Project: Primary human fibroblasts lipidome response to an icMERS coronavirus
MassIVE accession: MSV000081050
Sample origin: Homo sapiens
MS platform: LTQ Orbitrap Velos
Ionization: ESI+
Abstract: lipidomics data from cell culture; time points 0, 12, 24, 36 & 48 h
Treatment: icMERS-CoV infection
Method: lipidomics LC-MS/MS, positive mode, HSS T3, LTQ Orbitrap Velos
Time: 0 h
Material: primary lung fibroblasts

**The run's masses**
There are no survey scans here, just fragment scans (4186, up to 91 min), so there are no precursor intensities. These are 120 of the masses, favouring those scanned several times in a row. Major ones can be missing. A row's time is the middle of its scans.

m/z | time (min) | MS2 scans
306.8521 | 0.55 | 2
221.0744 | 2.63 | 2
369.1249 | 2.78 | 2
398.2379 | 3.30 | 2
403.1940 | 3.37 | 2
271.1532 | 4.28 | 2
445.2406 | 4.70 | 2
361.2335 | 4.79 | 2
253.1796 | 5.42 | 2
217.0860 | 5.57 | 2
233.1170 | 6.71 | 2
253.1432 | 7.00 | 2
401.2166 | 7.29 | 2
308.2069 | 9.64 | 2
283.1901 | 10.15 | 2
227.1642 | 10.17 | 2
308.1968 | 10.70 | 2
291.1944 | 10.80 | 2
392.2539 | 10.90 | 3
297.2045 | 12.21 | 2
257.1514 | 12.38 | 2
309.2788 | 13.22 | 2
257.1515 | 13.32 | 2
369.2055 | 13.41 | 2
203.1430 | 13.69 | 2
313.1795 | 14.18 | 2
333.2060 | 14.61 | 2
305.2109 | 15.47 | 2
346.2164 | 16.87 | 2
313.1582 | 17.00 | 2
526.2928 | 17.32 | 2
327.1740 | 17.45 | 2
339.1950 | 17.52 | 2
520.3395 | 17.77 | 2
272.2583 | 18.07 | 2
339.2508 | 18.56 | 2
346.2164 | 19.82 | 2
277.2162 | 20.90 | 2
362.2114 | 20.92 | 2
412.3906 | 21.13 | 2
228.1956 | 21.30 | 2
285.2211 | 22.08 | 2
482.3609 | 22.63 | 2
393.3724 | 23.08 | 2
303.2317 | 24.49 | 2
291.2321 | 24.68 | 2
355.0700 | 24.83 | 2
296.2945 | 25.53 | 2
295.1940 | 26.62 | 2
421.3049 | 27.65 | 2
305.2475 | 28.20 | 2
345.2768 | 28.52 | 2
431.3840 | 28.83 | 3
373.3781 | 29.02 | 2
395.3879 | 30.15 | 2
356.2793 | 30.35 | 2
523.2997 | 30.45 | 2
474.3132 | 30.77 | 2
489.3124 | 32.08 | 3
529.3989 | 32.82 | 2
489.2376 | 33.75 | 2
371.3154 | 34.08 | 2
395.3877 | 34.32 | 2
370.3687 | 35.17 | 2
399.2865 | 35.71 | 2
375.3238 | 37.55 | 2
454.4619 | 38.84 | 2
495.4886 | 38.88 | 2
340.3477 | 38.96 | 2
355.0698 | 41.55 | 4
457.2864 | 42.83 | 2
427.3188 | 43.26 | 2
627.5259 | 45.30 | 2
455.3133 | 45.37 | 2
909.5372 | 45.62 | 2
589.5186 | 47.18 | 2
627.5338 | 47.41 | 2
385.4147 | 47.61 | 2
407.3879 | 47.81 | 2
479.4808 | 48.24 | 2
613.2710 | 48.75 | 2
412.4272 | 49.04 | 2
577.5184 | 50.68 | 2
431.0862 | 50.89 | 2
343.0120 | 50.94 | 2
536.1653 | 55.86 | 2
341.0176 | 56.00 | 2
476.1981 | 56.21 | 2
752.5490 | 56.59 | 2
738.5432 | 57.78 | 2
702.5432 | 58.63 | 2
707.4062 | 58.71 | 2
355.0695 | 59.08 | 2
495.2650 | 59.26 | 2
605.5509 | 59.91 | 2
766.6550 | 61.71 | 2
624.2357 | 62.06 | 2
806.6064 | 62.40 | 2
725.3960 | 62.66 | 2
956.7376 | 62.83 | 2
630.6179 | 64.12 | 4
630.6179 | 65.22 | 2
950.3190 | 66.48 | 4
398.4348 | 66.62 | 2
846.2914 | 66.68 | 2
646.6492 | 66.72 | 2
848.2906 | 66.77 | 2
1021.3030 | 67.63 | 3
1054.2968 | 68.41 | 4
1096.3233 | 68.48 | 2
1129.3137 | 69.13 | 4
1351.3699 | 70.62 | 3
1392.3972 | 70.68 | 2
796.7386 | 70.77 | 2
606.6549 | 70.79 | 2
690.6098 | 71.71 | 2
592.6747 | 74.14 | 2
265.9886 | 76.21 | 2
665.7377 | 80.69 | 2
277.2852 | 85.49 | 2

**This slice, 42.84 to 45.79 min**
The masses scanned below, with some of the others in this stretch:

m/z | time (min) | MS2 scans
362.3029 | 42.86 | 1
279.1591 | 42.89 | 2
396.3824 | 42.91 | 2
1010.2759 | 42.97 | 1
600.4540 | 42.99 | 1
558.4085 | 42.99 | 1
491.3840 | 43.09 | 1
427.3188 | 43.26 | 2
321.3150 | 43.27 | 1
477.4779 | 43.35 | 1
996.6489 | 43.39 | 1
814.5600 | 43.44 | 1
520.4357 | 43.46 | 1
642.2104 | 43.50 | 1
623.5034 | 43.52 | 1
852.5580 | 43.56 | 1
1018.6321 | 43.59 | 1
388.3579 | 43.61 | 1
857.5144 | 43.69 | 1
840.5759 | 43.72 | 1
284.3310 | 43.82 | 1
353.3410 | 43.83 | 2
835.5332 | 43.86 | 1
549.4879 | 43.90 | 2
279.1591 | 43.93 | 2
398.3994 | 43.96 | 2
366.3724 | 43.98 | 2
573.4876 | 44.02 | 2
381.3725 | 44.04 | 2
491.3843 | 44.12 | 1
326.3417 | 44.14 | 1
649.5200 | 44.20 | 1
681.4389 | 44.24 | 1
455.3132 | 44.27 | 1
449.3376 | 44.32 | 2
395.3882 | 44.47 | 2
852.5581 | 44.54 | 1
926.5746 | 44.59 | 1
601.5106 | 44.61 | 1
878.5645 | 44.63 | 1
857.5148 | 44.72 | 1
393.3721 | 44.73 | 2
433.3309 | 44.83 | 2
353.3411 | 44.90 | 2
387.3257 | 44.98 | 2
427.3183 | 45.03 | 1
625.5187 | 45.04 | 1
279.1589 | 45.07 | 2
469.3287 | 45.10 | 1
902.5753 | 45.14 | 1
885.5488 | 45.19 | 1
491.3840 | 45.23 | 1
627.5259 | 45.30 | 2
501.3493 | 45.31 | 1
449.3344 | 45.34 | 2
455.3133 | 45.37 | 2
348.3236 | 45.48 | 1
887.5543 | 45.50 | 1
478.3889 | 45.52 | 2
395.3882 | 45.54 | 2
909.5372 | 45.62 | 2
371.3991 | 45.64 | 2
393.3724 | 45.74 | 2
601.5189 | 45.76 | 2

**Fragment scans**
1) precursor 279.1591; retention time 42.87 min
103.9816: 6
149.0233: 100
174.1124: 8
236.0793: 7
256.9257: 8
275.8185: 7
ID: Likely formula C16H22O4 ([M+H]+, ion C16H23O4+). Likely class: Benzene and substituted derivatives.
Peaks: m/z 149.0233 C8H5O3+

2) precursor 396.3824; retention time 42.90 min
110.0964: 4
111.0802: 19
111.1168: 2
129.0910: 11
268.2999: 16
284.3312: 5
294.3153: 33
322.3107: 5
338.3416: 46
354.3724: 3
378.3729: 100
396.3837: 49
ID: Ion C25H50NO2+; neutral C25H49NO2, RDBE 2; structure open.
Peaks: m/z 111.0802 C7H11O+; m/z 129.0910 C7H13O2+; m/z 268.2999 C18H38N+; m/z 284.3312 C19H42N+; m/z 294.3153 C20H40N+; m/z 322.3107 C21H40NO+ (loss of C4H10O); m/z 338.3416 C22H44NO+ (loss of C3H6O); m/z 378.3729 C25H48NO+ (loss of H2O); m/z 396.3837 C25H50NO2+ (precursor)

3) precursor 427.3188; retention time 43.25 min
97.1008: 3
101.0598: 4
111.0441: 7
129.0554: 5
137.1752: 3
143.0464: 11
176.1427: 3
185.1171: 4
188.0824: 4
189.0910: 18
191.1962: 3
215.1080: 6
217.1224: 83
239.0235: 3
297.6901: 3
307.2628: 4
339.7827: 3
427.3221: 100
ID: Low-mass fragments fit 111.0441 C6H7O2+. Formula candidates: C28H43O3+, score 0.14; C26H44NaO3+, score 0.10.

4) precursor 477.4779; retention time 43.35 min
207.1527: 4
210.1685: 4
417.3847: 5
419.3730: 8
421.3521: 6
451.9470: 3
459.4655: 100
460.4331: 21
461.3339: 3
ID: Tentative composition C31H61N2O+.
Peaks: m/z 459.4655 C31H59N2+ (loss of H2O)

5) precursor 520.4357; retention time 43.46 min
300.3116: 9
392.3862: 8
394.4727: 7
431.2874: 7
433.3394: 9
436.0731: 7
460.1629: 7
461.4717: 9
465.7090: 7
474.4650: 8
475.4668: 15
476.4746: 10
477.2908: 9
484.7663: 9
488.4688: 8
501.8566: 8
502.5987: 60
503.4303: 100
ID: Tentative composition C32H58NO4+.

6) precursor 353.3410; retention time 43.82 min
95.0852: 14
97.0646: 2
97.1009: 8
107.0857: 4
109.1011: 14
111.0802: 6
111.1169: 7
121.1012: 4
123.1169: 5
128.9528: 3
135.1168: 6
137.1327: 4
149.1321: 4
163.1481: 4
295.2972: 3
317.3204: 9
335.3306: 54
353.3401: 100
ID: Likely formula C23H44O2 ([M+H]+, ion C23H45O2+).
Peaks: m/z 95.0852 C7H11+; m/z 97.0646 C6H9O+; m/z 97.1009 C7H13+; m/z 107.0857 C8H11+; m/z 109.1011 C8H13+; m/z 111.0802 C7H11O+; m/z 111.1169 C8H15+; m/z 121.1012 C9H13+; m/z 123.1169 C9H15+; m/z 135.1168 C10H15+; m/z 137.1327 C10H17+; m/z 149.1321 C11H17+; m/z 163.1481 C12H19+; m/z 317.3204 C23H41+ (loss of 2 H2O); m/z 335.3306 C23H43O+ (loss of H2O); m/z 353.3401 C23H45O2+ (precursor)

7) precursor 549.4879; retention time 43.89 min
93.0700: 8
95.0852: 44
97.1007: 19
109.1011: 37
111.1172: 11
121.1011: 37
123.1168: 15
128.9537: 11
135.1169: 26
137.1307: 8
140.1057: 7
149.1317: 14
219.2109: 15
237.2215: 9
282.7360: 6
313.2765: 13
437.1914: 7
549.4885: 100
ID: Likely formula C35H66O5 ([M+H-H2O]+, ion C35H65O4+).
Peaks: m/z 93.0700 C7H9+; m/z 95.0852 C7H11+; m/z 97.1007 C7H13+; m/z 109.1011 C8H13+; m/z 111.1172 C8H15+; m/z 121.1011 C9H13+; m/z 123.1168 C9H15+; m/z 135.1169 C10H15+; m/z 149.1317 C11H17+; m/z 219.2109 C16H27+; m/z 237.2215 C16H29O+; m/z 549.4885 C35H65O4+ (precursor)

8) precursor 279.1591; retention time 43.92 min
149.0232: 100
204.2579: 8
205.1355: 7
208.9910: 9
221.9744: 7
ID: Likely formula C16H22O4 ([M+H]+, ion C16H23O4+).
Peaks: m/z 149.0232 C8H5O3+
Structure candidates for C16H22O4 [M+H]+, most likely first: Dibutyl phthalate, CCCCOC(=O)c1ccccc1C(=O)OCCCC 30%; Diisobutyl phthalate, CC(C)COC(=O)c1ccccc1C(=O)OCC(C)C 8%; Octyl hydrogen phthalate, CCCCCCCCOC(=O)c1ccccc1C(=O)O 6%; 2-Methyl butyl propyl phthalate, CCCOC(=O)c1ccccc1C(=O)OCC(C)CC 3%; none of these 53%

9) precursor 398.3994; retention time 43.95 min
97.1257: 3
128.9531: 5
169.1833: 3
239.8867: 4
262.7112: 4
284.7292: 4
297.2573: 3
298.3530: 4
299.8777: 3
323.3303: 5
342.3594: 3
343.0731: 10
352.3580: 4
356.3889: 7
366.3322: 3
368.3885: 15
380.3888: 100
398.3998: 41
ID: Mass differences fit H2O to 380.3888, CH2O to 368.3885. Formula candidates: C25H52NO2+, score 0.94. The first would be C25H51NO2 as [M+H]+. Under C25H52NO2+: assigned ions: 380.3888 C25H50NO+, 368.3885 C24H50NO+, 356.3889 C23H50NO+, 323.3303 C22H43O+.

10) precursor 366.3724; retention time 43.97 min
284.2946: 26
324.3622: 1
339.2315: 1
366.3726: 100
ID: The ion is C24H48NO+.
Peaks: m/z 284.2946 C18H38NO+ (loss of C6H10); m/z 324.3622 C22H46N+ (loss of C2H2O); m/z 366.3726 C24H48NO+ (precursor)
Structure candidates for C24H47NO [M+H]+, most likely first: N-cyclohexyloctadecanamide, CCCCCCCCCCCCCCCCCC(=O)NC1CCCCC1 14%; N-(3-ethylcyclobutyl)octadecanamide, CCCCCCCCCCCCCCCCCC(=O)NC1CC(CC)C1 3%; none of these 83%

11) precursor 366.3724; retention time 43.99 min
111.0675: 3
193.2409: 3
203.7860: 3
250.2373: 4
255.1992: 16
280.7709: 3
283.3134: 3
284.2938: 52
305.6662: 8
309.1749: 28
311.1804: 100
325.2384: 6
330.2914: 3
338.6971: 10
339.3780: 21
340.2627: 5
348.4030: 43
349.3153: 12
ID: The ion is C24H48NO+. A better scan would help confirm this.

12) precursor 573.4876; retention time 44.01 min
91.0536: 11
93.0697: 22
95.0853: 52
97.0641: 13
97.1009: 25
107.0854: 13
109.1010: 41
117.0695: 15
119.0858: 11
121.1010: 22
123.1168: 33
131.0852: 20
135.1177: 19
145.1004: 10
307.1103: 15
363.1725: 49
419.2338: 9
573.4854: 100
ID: Tentative composition C37H65O4+.
Peaks: m/z 91.0536 C7H7+; m/z 93.0697 C7H9+; m/z 95.0853 C7H11+; m/z 97.0641 C6H9O+; m/z 97.1009 C7H13+; m/z 107.0854 C8H11+; m/z 109.1010 C8H13+; m/z 117.0695 C9H9+; m/z 119.0858 C9H11+; m/z 121.1010 C9H13+; m/z 123.1168 C9H15+; m/z 131.0852 C10H11+; m/z 135.1177 C10H15+; m/z 145.1004 C11H13+; m/z 573.4854 C37H65O4+ (precursor)

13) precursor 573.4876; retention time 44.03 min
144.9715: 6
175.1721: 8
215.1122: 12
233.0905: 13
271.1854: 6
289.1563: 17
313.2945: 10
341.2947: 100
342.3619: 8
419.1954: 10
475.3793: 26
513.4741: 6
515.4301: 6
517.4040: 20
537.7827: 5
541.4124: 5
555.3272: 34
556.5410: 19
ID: Tentative composition C37H65O4+. A better scan would help confirm this. Much of the strong signal is not assigned to this ion.

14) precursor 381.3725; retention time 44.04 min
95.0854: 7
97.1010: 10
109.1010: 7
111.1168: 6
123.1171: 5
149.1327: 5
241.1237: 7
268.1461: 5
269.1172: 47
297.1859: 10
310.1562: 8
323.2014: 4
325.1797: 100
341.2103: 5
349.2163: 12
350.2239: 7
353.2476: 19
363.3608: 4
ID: Low-mass fragments fit 123.1171 C9H15+, 111.1168 C8H15+, 109.1010 C8H13+, 97.1010 C7H13+, 95.0854 C7H11+.

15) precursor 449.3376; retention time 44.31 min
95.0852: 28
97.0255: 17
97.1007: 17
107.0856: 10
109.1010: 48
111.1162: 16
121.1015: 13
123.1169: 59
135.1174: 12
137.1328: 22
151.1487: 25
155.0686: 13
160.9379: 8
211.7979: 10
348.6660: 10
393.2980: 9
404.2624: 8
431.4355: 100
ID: Low-mass fragments fit 151.1487 C11H19+, 137.1328 C10H17+, 135.1174 C10H15+, 123.1169 C9H15+, 121.1015 C9H13+, 111.1162 C8H15+, 109.1010 C8H13+, 107.0856 C8H11+, 97.1007 C7H13+, 95.0852 C7H11+.

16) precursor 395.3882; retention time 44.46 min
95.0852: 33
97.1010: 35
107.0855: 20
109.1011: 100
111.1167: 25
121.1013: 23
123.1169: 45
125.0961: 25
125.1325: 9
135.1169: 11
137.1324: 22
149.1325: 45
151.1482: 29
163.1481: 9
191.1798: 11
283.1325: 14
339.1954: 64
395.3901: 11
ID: Likely formula C26H50O2 ([M+H]+, ion C26H51O2+).
Peaks: m/z 95.0852 C7H11+; m/z 97.1010 C7H13+; m/z 107.0855 C8H11+; m/z 109.1011 C8H13+; m/z 111.1167 C8H15+; m/z 121.1013 C9H13+; m/z 123.1169 C9H15+; m/z 125.0961 C8H13O+; m/z 125.1325 C9H17+; m/z 135.1169 C10H15+; m/z 137.1324 C10H17+; m/z 149.1325 C11H17+; m/z 151.1482 C11H19+; m/z 163.1481 C12H19+; m/z 191.1798 C14H23+; m/z 395.3901 C26H51O2+ (precursor)

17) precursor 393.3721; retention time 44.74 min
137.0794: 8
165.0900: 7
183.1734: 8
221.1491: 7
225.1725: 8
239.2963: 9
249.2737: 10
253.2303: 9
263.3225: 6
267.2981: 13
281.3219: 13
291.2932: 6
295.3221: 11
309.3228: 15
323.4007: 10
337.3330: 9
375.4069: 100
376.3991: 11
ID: Tentative composition C26H49O2+. A better scan would help confirm this. Much of the strong signal is not assigned to this ion.

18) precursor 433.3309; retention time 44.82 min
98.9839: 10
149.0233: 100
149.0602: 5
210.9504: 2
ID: Likely formula C27H44O4 ([M+H]+, ion C27H45O4+).
Peaks: m/z 149.0233 C8H5O3+; m/z 149.0602 C9H9O2+
Structure candidates for C27H44O4 [M+H]+, most likely first: 2-O-decyl 1-O-nonyl benzene-1,2-dicarboxylate, CCCCCCCCCCOC(=O)c1ccccc1C(=O)OCCCCCCCCC 10%; none of these 90%

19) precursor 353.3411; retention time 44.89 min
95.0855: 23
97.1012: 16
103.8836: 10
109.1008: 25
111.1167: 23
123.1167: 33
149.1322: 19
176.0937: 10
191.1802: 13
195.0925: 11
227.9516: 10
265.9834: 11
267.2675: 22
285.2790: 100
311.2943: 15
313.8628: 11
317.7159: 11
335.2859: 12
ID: Likely formula C23H44O2 ([M+H]+, ion C23H45O2+).
Peaks: m/z 95.0855 C7H11+; m/z 97.1012 C7H13+; m/z 109.1008 C8H13+; m/z 111.1167 C8H15+; m/z 123.1167 C9H15+; m/z 149.1322 C11H17+; m/z 191.1802 C14H23+; m/z 267.2675 C18H35O+ (loss of C5H10O); m/z 285.2790 C18H37O2+ (loss of C5H8); m/z 311.2943 C20H39O2+ (loss of C3H6)

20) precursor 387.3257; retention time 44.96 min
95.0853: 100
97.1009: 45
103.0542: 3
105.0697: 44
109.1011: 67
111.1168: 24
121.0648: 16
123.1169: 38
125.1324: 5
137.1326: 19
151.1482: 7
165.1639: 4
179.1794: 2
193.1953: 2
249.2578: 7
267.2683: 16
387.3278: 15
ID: The ion is C26H43O2+.
Peaks: m/z 95.0853 C7H11+; m/z 97.1009 C7H13+; m/z 105.0697 C8H9+; m/z 109.1011 C8H13+; m/z 111.1168 C8H15+; m/z 121.0648 C8H9O+; m/z 123.1169 C9H15+; m/z 125.1324 C9H17+; m/z 137.1326 C10H17+; m/z 151.1482 C11H19+; m/z 249.2578 C18H33+; m/z 267.2683 C18H35O+; m/z 387.3278 C26H43O2+ (precursor)

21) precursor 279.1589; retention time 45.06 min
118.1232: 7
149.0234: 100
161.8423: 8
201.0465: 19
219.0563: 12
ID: Likely formula C16H22O4 ([M+H]+, ion C16H23O4+). A better scan would help confirm this.
Peaks: m/z 149.0234 C8H5O3+

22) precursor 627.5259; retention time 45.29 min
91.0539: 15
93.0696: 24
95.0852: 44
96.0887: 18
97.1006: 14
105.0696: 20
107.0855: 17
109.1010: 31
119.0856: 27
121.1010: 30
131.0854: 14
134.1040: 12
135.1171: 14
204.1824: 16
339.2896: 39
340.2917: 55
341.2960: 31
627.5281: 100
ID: Low-mass fragments fit 135.1171 C10H15+, 131.0854 C10H11+, 121.1010 C9H13+, 119.0856 C9H11+, 109.1010 C8H13+, 107.0855 C8H11+, 105.0696 C8H9+, 97.1006 C7H13+, 95.0852 C7H11+, 93.0696 C7H9+, 91.0539 C7H7+. Often a marker: 91.0539 (benzyl or tropylium); isomers are possible.

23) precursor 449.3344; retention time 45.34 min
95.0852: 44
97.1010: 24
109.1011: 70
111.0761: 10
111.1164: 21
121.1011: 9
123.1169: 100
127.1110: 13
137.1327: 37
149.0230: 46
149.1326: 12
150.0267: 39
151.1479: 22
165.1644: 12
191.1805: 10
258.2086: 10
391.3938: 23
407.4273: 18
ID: Low-mass fragments fit 165.1644 C12H21+, 151.1479 C11H19+, 149.1326 C11H17+, 137.1327 C10H17+, 123.1169 C9H15+, 121.1011 C9H13+, 111.1164 C8H15+, 109.1011 C8H13+, 97.1010 C7H13+, 95.0852 C7H11+.

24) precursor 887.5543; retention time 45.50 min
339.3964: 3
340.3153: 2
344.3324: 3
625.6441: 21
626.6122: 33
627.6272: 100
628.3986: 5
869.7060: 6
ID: Tentative composition C47H82O13P+. The selected precursor is its M+2 isotope peak.

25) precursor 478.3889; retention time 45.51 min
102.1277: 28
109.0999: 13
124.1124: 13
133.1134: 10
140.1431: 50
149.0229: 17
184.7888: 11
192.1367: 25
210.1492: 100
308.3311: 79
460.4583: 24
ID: The ion is C29H52NO4+.
Peaks: m/z 149.0229 C8H5O3+; m/z 210.1492 C12H20NO2+; m/z 308.3311 C21H42N+

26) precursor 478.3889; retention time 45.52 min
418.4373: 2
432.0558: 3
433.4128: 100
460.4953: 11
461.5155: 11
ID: The ion is C29H52NO4+. A better scan would help confirm this. Much of the strong signal is not assigned to this ion.

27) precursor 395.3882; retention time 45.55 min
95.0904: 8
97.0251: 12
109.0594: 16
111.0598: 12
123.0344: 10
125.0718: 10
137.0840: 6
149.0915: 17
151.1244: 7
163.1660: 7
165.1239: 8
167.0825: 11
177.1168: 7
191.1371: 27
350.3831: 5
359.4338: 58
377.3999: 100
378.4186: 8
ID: The ion is C26H51O2+. A better scan would help confirm this. Much of the strong signal is not assigned to this ion.

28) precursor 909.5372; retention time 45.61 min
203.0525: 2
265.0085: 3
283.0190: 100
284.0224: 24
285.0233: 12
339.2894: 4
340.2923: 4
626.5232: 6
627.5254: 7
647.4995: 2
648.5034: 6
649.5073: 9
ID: A weak lead: PI 38:5, C47H81O13P, [M+Na]+. The selected precursor is its M+2 isotope peak.

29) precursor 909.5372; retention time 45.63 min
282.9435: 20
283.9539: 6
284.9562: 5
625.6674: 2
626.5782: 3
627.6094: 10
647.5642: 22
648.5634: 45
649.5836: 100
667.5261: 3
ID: A weak lead: PI 38:5, C47H81O13P, [M+Na]+. The selected precursor is its M+2 isotope peak.

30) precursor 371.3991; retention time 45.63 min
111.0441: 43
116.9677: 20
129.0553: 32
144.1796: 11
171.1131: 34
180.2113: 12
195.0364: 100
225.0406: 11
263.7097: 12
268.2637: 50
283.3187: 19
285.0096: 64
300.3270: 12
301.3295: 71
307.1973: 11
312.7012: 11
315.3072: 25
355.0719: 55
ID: Low-mass fragments fit 171.1131 C8H15N2O2+, 111.0441 C6H7O2+.

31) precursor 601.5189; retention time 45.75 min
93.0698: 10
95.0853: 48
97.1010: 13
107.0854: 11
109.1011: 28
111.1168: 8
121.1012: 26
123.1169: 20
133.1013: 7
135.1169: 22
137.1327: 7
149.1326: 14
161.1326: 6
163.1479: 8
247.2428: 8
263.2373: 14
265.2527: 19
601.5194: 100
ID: Likely formula C39H70O5 ([M+H-H2O]+, ion C39H69O4+).
Peaks: m/z 93.0698 C7H9+; m/z 95.0853 C7H11+; m/z 97.1010 C7H13+; m/z 107.0854 C8H11+; m/z 109.1011 C8H13+; m/z 111.1168 C8H15+; m/z 121.1012 C9H13+; m/z 123.1169 C9H15+; m/z 133.1013 C10H13+; m/z 135.1169 C10H15+; m/z 137.1327 C10H17+; m/z 149.1326 C11H17+; m/z 161.1326 C12H17+; m/z 163.1479 C12H19+; m/z 247.2428 C18H31+; m/z 263.2373 C18H31O+; m/z 265.2527 C18H33O+; m/z 601.5194 C39H69O4+ (precursor)

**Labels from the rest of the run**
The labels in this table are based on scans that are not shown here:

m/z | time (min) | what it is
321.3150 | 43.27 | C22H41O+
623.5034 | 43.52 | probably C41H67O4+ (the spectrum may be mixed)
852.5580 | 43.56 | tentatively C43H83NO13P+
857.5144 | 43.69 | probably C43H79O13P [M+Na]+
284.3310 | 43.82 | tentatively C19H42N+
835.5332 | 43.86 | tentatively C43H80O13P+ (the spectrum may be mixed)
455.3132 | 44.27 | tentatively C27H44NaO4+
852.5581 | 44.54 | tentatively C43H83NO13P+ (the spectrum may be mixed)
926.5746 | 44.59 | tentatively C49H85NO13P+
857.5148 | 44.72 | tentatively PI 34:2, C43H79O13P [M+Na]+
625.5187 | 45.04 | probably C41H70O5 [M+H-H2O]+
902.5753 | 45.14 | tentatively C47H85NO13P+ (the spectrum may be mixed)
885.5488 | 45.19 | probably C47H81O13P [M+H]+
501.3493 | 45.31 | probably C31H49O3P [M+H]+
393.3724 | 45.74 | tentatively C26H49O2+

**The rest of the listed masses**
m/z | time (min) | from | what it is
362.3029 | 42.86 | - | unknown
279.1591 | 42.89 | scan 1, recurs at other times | probably C16H22O4 [M+H]+ (perhaps background, or a peak's tail)
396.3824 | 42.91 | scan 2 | C25H50NO2+
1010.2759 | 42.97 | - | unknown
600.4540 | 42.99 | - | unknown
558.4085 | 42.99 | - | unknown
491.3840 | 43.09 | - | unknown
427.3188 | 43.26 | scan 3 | unknown
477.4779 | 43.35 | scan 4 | tentatively C31H61N2O+
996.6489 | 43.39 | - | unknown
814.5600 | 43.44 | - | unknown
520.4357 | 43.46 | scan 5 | tentatively C32H58NO4+
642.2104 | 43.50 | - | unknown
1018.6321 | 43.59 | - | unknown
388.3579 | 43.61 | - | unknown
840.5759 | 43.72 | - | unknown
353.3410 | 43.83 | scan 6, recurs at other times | probably C23H44O2 [M+H]+ (perhaps background, or a peak's tail)
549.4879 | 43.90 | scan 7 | probably C35H66O5 [M+H-H2O]+
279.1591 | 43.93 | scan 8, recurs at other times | probably C16H22O4 [M+H]+ (perhaps background, or a peak's tail)
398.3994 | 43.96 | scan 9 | unknown
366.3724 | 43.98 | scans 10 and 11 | C24H48NO+
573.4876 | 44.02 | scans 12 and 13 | tentatively C37H65O4+
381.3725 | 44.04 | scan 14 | unknown
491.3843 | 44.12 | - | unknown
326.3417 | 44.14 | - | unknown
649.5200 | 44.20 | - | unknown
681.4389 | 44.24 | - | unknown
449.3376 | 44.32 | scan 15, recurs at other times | unknown (perhaps background, or a peak's tail)
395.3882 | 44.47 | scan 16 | probably C26H50O2 [M+H]+
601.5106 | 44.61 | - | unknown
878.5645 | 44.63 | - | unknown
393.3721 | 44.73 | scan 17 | tentatively C26H49O2+ (the spectrum may be mixed)
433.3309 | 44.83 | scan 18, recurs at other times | probably C27H44O4 [M+H]+ (perhaps background, or a peak's tail)
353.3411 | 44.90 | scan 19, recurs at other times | probably C23H44O2 [M+H]+ (perhaps background, or a peak's tail)
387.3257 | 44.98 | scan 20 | C26H43O2+
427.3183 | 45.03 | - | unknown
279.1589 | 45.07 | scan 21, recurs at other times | probably C16H22O4 [M+H]+ (perhaps background, or a peak's tail)
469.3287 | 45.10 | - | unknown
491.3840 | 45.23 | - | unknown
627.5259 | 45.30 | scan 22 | unknown
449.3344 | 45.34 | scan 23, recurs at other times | unknown (perhaps background, or a peak's tail)
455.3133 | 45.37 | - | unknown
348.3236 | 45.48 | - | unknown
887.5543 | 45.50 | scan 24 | perhaps an isotope peak of C47H82O13P+
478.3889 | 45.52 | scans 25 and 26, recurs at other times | C29H52NO4+ (perhaps background, or a peak's tail)
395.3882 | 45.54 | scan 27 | probably C26H51O2+ (the spectrum may be mixed)
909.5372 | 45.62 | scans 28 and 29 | perhaps an isotope peak of C47H81NaO13P+
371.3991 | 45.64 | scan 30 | unknown
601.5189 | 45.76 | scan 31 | probably C39H70O5 [M+H-H2O]+